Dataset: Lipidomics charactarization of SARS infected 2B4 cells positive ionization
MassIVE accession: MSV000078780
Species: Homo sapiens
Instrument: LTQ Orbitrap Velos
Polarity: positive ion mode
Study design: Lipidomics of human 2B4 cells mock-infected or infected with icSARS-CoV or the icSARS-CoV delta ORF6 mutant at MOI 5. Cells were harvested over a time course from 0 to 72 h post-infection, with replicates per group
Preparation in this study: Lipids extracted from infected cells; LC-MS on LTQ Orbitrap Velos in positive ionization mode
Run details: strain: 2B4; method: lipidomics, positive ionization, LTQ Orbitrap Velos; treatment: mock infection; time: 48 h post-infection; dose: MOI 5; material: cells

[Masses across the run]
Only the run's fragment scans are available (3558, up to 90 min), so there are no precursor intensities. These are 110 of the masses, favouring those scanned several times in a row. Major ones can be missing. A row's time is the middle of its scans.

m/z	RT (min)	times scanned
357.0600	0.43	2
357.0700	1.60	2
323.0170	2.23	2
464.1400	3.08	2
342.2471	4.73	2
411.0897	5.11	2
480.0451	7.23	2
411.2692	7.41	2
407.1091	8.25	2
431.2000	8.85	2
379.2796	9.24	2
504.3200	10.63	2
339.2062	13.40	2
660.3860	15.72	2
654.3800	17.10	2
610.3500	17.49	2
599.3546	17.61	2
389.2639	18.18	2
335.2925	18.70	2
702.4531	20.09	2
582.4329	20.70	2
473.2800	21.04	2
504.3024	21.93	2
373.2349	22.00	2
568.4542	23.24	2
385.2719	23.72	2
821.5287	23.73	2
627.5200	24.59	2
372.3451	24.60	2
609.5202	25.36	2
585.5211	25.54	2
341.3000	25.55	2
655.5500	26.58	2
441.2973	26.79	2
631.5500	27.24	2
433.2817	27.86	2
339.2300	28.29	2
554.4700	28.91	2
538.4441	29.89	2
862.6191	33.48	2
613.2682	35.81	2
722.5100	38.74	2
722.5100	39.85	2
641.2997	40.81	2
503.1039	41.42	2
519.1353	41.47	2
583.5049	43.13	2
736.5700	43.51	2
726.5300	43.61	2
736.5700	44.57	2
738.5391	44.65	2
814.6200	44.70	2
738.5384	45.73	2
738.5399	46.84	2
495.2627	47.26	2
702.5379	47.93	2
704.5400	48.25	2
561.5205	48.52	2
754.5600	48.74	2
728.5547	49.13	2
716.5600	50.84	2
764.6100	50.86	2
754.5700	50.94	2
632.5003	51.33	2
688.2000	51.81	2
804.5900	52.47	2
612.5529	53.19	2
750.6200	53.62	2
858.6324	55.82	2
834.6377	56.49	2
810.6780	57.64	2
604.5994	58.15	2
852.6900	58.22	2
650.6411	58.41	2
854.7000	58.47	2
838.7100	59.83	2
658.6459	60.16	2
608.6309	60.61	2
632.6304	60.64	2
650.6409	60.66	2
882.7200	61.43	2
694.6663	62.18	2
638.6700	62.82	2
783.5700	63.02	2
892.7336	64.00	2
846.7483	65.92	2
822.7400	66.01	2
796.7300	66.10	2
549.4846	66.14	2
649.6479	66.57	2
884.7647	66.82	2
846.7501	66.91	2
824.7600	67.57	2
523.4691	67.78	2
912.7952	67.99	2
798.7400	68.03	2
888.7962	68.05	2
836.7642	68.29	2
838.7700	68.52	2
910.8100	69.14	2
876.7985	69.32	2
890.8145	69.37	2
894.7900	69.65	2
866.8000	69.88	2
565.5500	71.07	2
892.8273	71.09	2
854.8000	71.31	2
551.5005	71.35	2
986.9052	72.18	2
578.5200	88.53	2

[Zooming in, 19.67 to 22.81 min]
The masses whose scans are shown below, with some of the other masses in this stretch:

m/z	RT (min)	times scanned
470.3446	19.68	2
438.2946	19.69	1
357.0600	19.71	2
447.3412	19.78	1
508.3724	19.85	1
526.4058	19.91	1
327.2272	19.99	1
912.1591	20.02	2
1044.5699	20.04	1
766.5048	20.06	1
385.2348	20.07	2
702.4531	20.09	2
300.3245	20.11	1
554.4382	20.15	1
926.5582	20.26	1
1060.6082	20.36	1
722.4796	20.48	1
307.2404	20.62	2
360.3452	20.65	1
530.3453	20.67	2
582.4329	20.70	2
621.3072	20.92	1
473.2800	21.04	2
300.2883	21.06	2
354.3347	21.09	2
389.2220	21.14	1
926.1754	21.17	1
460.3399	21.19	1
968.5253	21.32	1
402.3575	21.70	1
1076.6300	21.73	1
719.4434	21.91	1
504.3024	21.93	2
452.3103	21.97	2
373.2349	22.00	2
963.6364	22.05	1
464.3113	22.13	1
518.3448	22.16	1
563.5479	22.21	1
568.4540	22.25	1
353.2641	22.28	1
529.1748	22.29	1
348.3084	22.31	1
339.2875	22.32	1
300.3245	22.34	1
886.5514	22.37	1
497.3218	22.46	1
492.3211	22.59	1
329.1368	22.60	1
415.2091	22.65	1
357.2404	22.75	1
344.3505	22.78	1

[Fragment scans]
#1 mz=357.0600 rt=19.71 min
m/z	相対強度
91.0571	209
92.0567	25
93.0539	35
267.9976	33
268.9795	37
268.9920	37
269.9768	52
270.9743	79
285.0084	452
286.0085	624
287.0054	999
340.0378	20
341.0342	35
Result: Likely inorganic or metal-containing ion. This scan alone may not settle the call.

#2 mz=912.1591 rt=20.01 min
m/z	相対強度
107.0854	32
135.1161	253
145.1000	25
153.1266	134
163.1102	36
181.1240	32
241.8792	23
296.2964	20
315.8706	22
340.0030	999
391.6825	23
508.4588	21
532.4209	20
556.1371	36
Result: [M+H]+ of C27H44N7O20P3S; a weak lead is 3-Hydroxy-3-methylglutaryl-CoA, CC(O)(CC(=O)O)CC(=O)SCCNC(=O)CCNC(=O)C(O)C(C)(C)COP(=O)(O)OP(=O)(O)OCC1OC(n2cnc3c(N)ncnc32)C(O)C1OP(=O)(O)O or something close to it.
Peak formulas, by exact mass:
  135.1161 C10H15+
Structure candidates for C27H44N7O20P3S [M+H]+, most likely first:
  3-Hydroxy-3-methylglutaryl-CoA, CC(O)(CC(=O)O)CC(=O)SCCNC(=O)CCNC(=O)C(O)C(C)(C)COP(=O)(O)OP(=O)(O)OCC1OC(n2cnc3c(N)ncnc32)C(O)C1OP(=O)(O)O (38%)
  something else (62%)

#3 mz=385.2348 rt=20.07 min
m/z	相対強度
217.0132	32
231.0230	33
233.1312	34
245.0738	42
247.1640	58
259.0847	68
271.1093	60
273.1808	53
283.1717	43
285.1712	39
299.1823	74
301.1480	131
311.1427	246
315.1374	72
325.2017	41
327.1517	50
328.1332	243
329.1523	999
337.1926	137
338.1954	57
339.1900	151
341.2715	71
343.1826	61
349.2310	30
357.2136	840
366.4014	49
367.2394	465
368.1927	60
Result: Ion formula probably C24H33O4+. This scan alone may not settle the call. Much of the strong signal is not assigned to this ion.

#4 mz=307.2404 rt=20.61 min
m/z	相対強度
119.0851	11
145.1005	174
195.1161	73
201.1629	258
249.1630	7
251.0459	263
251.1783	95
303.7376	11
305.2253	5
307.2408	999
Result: Mass differences fit C4H8 to 251.1783. Small ions: 145.1005 C11H13+. No confident formula. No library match.

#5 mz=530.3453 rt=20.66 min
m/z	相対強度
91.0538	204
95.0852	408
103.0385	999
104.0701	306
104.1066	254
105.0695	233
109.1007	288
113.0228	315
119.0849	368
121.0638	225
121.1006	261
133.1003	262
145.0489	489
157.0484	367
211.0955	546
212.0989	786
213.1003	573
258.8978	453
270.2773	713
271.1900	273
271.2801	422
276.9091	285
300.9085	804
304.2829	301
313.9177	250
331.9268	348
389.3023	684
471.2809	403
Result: Ion formula probably C31H48NO6+.
Peak formulas, by exact mass:
  91.0538 C7H7+
  95.0852 C7H11+
  103.0385 C4H7O3+
  104.0701 C4H10NO2+
  104.1066 C5H14NO+
  105.0695 C8H9+
  109.1007 C8H13+
  113.0228 C5H5O3+
  119.0849 C9H11+
  121.0638 C8H9O+
  121.1006 C9H13+
  133.1003 C10H13+
  145.0489 C6H9O4+
  157.0484 C7H9O4+
  211.0955 C11H15O4+
  270.2773 C17H36NO+
  271.1900 C15H27O4+
  304.2829 C17H38NO3+
  389.3023 C25H41O3+

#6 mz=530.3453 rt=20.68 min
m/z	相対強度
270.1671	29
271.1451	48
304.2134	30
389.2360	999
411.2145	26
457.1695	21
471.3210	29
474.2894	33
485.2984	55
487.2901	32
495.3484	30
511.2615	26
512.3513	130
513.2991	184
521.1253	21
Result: Ion formula probably C31H48NO6+. This scan alone may not settle the call.

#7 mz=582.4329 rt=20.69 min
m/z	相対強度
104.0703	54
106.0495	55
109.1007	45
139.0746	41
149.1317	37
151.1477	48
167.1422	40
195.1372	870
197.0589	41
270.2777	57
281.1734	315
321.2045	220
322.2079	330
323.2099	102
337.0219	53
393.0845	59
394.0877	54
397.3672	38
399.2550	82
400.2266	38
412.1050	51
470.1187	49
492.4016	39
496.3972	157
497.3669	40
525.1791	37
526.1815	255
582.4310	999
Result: Small ions: 151.1477 C11H19+, 109.1007 C8H13+, 106.0495 C3H8NO3+, 104.0703 C4H10NO2+. No confident formula. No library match.

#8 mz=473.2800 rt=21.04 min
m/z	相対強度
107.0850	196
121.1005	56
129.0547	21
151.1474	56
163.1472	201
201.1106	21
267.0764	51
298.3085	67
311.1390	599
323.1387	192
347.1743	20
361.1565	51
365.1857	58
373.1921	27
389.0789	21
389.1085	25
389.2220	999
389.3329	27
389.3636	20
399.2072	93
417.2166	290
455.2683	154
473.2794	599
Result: Small ions: 163.1472 C12H19+, 151.1474 C11H19+, 121.1005 C9H13+, 107.0850 C8H11+. Candidate ion formulas, none certain: C28H42O4P+, score 0.15. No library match.

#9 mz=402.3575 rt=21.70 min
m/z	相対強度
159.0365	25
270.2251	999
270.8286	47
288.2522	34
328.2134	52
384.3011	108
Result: Ion formula probably C23H48NO4+. This scan alone may not settle the call. Much of the strong signal is not assigned to this ion.

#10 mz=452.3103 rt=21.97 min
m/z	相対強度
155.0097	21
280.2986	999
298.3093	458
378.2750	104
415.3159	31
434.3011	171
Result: A weak lead: LPE O-17:1, C22H46NO6P, [M+H]+.
Peak formulas, by exact mass:
  280.2986 C19H38N+
  298.3093 C19H40NO+
  378.2750 C19H41NO4P+ (C3H6O2 lost)
  434.3011 C22H45NO5P+ (H2O lost)

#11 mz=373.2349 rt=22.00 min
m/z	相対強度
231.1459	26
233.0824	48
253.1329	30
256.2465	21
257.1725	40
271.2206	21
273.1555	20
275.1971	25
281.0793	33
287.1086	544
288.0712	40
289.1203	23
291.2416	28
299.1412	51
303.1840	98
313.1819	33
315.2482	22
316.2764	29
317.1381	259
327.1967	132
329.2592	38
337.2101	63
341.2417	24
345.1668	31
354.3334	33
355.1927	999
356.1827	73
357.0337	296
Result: Ion formula probably C23H33O4+. This scan alone may not settle the call. Much of the strong signal is not assigned to this ion.

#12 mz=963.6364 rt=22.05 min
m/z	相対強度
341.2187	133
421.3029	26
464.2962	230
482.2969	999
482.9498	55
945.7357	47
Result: Ion formula probably C46H97N2O14P2+. This scan alone may not settle the call.
Peak formulas, by exact mass:
  341.2187 C14H34N2O5P+

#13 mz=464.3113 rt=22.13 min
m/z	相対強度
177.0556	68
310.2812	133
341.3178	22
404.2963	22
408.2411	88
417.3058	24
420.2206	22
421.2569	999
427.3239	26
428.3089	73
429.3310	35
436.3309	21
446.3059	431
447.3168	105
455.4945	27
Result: Ion formula C23H47NO6P+; adduct and structure open. Likely class: Glycerophospholipids. This scan alone may not settle the call.

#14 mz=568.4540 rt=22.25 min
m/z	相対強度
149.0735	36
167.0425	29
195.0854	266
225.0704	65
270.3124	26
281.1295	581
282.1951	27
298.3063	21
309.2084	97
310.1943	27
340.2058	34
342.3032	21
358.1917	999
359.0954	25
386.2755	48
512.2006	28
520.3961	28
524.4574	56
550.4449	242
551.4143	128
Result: Ion formula probably C33H62NO6+. This scan alone may not settle the call.

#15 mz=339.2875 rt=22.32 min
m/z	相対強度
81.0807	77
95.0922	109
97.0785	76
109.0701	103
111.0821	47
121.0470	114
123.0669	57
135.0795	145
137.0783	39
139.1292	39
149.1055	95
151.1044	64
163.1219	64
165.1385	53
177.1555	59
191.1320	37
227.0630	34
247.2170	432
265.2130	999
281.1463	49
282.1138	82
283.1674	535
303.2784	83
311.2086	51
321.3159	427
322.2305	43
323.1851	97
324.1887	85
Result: Ion formula probably C21H39O3+. This scan alone may not settle the call. Much of the strong signal is not assigned to this ion.

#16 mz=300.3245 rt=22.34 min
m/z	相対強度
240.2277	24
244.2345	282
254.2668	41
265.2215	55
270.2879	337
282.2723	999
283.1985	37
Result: Ion formula C19H42NO+; adduct and structure open. This scan alone may not settle the call. Much of the strong signal is not assigned to this ion.

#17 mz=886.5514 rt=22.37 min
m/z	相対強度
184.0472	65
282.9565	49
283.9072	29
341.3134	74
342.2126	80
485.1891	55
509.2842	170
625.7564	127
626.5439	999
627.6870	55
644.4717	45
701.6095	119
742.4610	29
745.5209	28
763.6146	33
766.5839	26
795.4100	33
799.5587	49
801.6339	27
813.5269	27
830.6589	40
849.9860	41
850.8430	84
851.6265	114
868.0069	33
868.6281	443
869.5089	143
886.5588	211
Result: A weak lead: PC 42:10;O2, C50H80NO10P, [M+H]+. This scan alone may not settle the call.
Peak formulas, by exact mass:
  509.2842 C24H46O9P+
  701.6095 C48H79NO2+•
  799.5587 C48H80O7P+ (C2HNO3 lost)
  886.5588 precursor

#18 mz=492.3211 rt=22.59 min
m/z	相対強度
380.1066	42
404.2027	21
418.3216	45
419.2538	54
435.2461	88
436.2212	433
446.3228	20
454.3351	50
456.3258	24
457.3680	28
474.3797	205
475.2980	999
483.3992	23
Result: Ion formula C28H47NO4P+; adduct and structure open. Another ion of the same compound would help confirm this.

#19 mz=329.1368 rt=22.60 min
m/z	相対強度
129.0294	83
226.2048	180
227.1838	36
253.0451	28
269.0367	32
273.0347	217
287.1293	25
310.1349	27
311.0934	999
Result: Ion formula probably C19H21O5+. This scan alone may not settle the call. Much of the strong signal is not assigned to this ion.

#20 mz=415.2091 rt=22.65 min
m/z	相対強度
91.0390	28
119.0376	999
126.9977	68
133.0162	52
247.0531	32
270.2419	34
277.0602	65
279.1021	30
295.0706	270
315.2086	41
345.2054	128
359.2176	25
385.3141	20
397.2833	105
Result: Ion formula probably C24H31O6+. This scan alone may not settle the call. Much of the strong signal is not assigned to this ion.

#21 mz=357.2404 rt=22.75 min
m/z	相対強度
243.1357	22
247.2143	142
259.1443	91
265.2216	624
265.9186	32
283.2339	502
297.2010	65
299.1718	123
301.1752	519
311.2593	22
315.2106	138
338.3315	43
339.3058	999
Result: Ion formula C23H33O3+; adduct and structure open. This scan alone may not settle the call. Much of the strong signal is not assigned to this ion.

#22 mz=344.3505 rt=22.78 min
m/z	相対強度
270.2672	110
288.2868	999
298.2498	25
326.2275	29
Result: Ion formula probably C21H46NO2+. Much of the strong signal is not assigned to this ion.

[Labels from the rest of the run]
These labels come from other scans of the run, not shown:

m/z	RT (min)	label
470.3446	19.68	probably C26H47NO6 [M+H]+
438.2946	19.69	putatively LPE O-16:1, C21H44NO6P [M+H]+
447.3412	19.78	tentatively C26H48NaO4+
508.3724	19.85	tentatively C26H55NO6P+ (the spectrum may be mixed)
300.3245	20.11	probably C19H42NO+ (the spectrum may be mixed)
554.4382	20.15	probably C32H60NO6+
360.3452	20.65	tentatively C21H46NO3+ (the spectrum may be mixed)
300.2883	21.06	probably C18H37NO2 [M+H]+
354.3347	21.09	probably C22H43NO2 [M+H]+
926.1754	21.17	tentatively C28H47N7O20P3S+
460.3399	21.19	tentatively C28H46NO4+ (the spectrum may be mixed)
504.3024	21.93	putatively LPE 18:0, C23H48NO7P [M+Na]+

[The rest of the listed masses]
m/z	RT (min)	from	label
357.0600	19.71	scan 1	probably an inorganic or metal-containing ion
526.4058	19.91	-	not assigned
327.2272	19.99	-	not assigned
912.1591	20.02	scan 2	tentatively 3-Hydroxy-3-methylglutaryl-CoA or an isomer, C27H44N7O20P3S [M+H]+
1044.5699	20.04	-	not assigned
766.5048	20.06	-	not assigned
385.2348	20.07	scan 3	tentatively C24H33O4+ (the spectrum may be mixed)
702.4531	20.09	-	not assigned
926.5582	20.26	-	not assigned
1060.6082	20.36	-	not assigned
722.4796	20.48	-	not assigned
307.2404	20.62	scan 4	not assigned
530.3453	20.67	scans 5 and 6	tentatively C31H48NO6+
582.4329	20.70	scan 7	not assigned
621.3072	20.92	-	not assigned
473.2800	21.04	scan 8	not assigned
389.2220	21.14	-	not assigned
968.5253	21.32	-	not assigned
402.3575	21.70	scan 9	tentatively C23H48NO4+ (the spectrum may be mixed)
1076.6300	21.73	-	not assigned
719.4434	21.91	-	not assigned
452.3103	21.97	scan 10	tentatively LPE O-17:1, C22H46NO6P [M+H]+
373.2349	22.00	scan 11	tentatively C23H33O4+ (the spectrum may be mixed)
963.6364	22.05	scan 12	tentatively C46H97N2O14P2+
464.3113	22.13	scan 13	probably C23H47NO6P+
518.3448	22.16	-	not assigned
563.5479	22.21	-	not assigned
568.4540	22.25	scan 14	tentatively C33H62NO6+
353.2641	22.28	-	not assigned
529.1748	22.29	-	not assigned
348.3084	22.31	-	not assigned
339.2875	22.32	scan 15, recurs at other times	tentatively C21H39O3+ (the spectrum may be mixed) (perhaps background, or a peak's tail)
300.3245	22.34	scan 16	probably C19H42NO+ (the spectrum may be mixed)
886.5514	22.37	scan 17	tentatively PC 42:10;O2, C50H80NO10P [M+H]+
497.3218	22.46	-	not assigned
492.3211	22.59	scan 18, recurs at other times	probably C28H47NO4P+ (perhaps background, or a peak's tail)
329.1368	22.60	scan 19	tentatively C19H21O5+ (the spectrum may be mixed)
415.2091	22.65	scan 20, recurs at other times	tentatively C24H31O6+ (the spectrum may be mixed) (perhaps background, or a peak's tail)
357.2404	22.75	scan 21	probably C23H33O3+ (the spectrum may be mixed)
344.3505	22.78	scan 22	tentatively C21H46NO2+ (the spectrum may be mixed)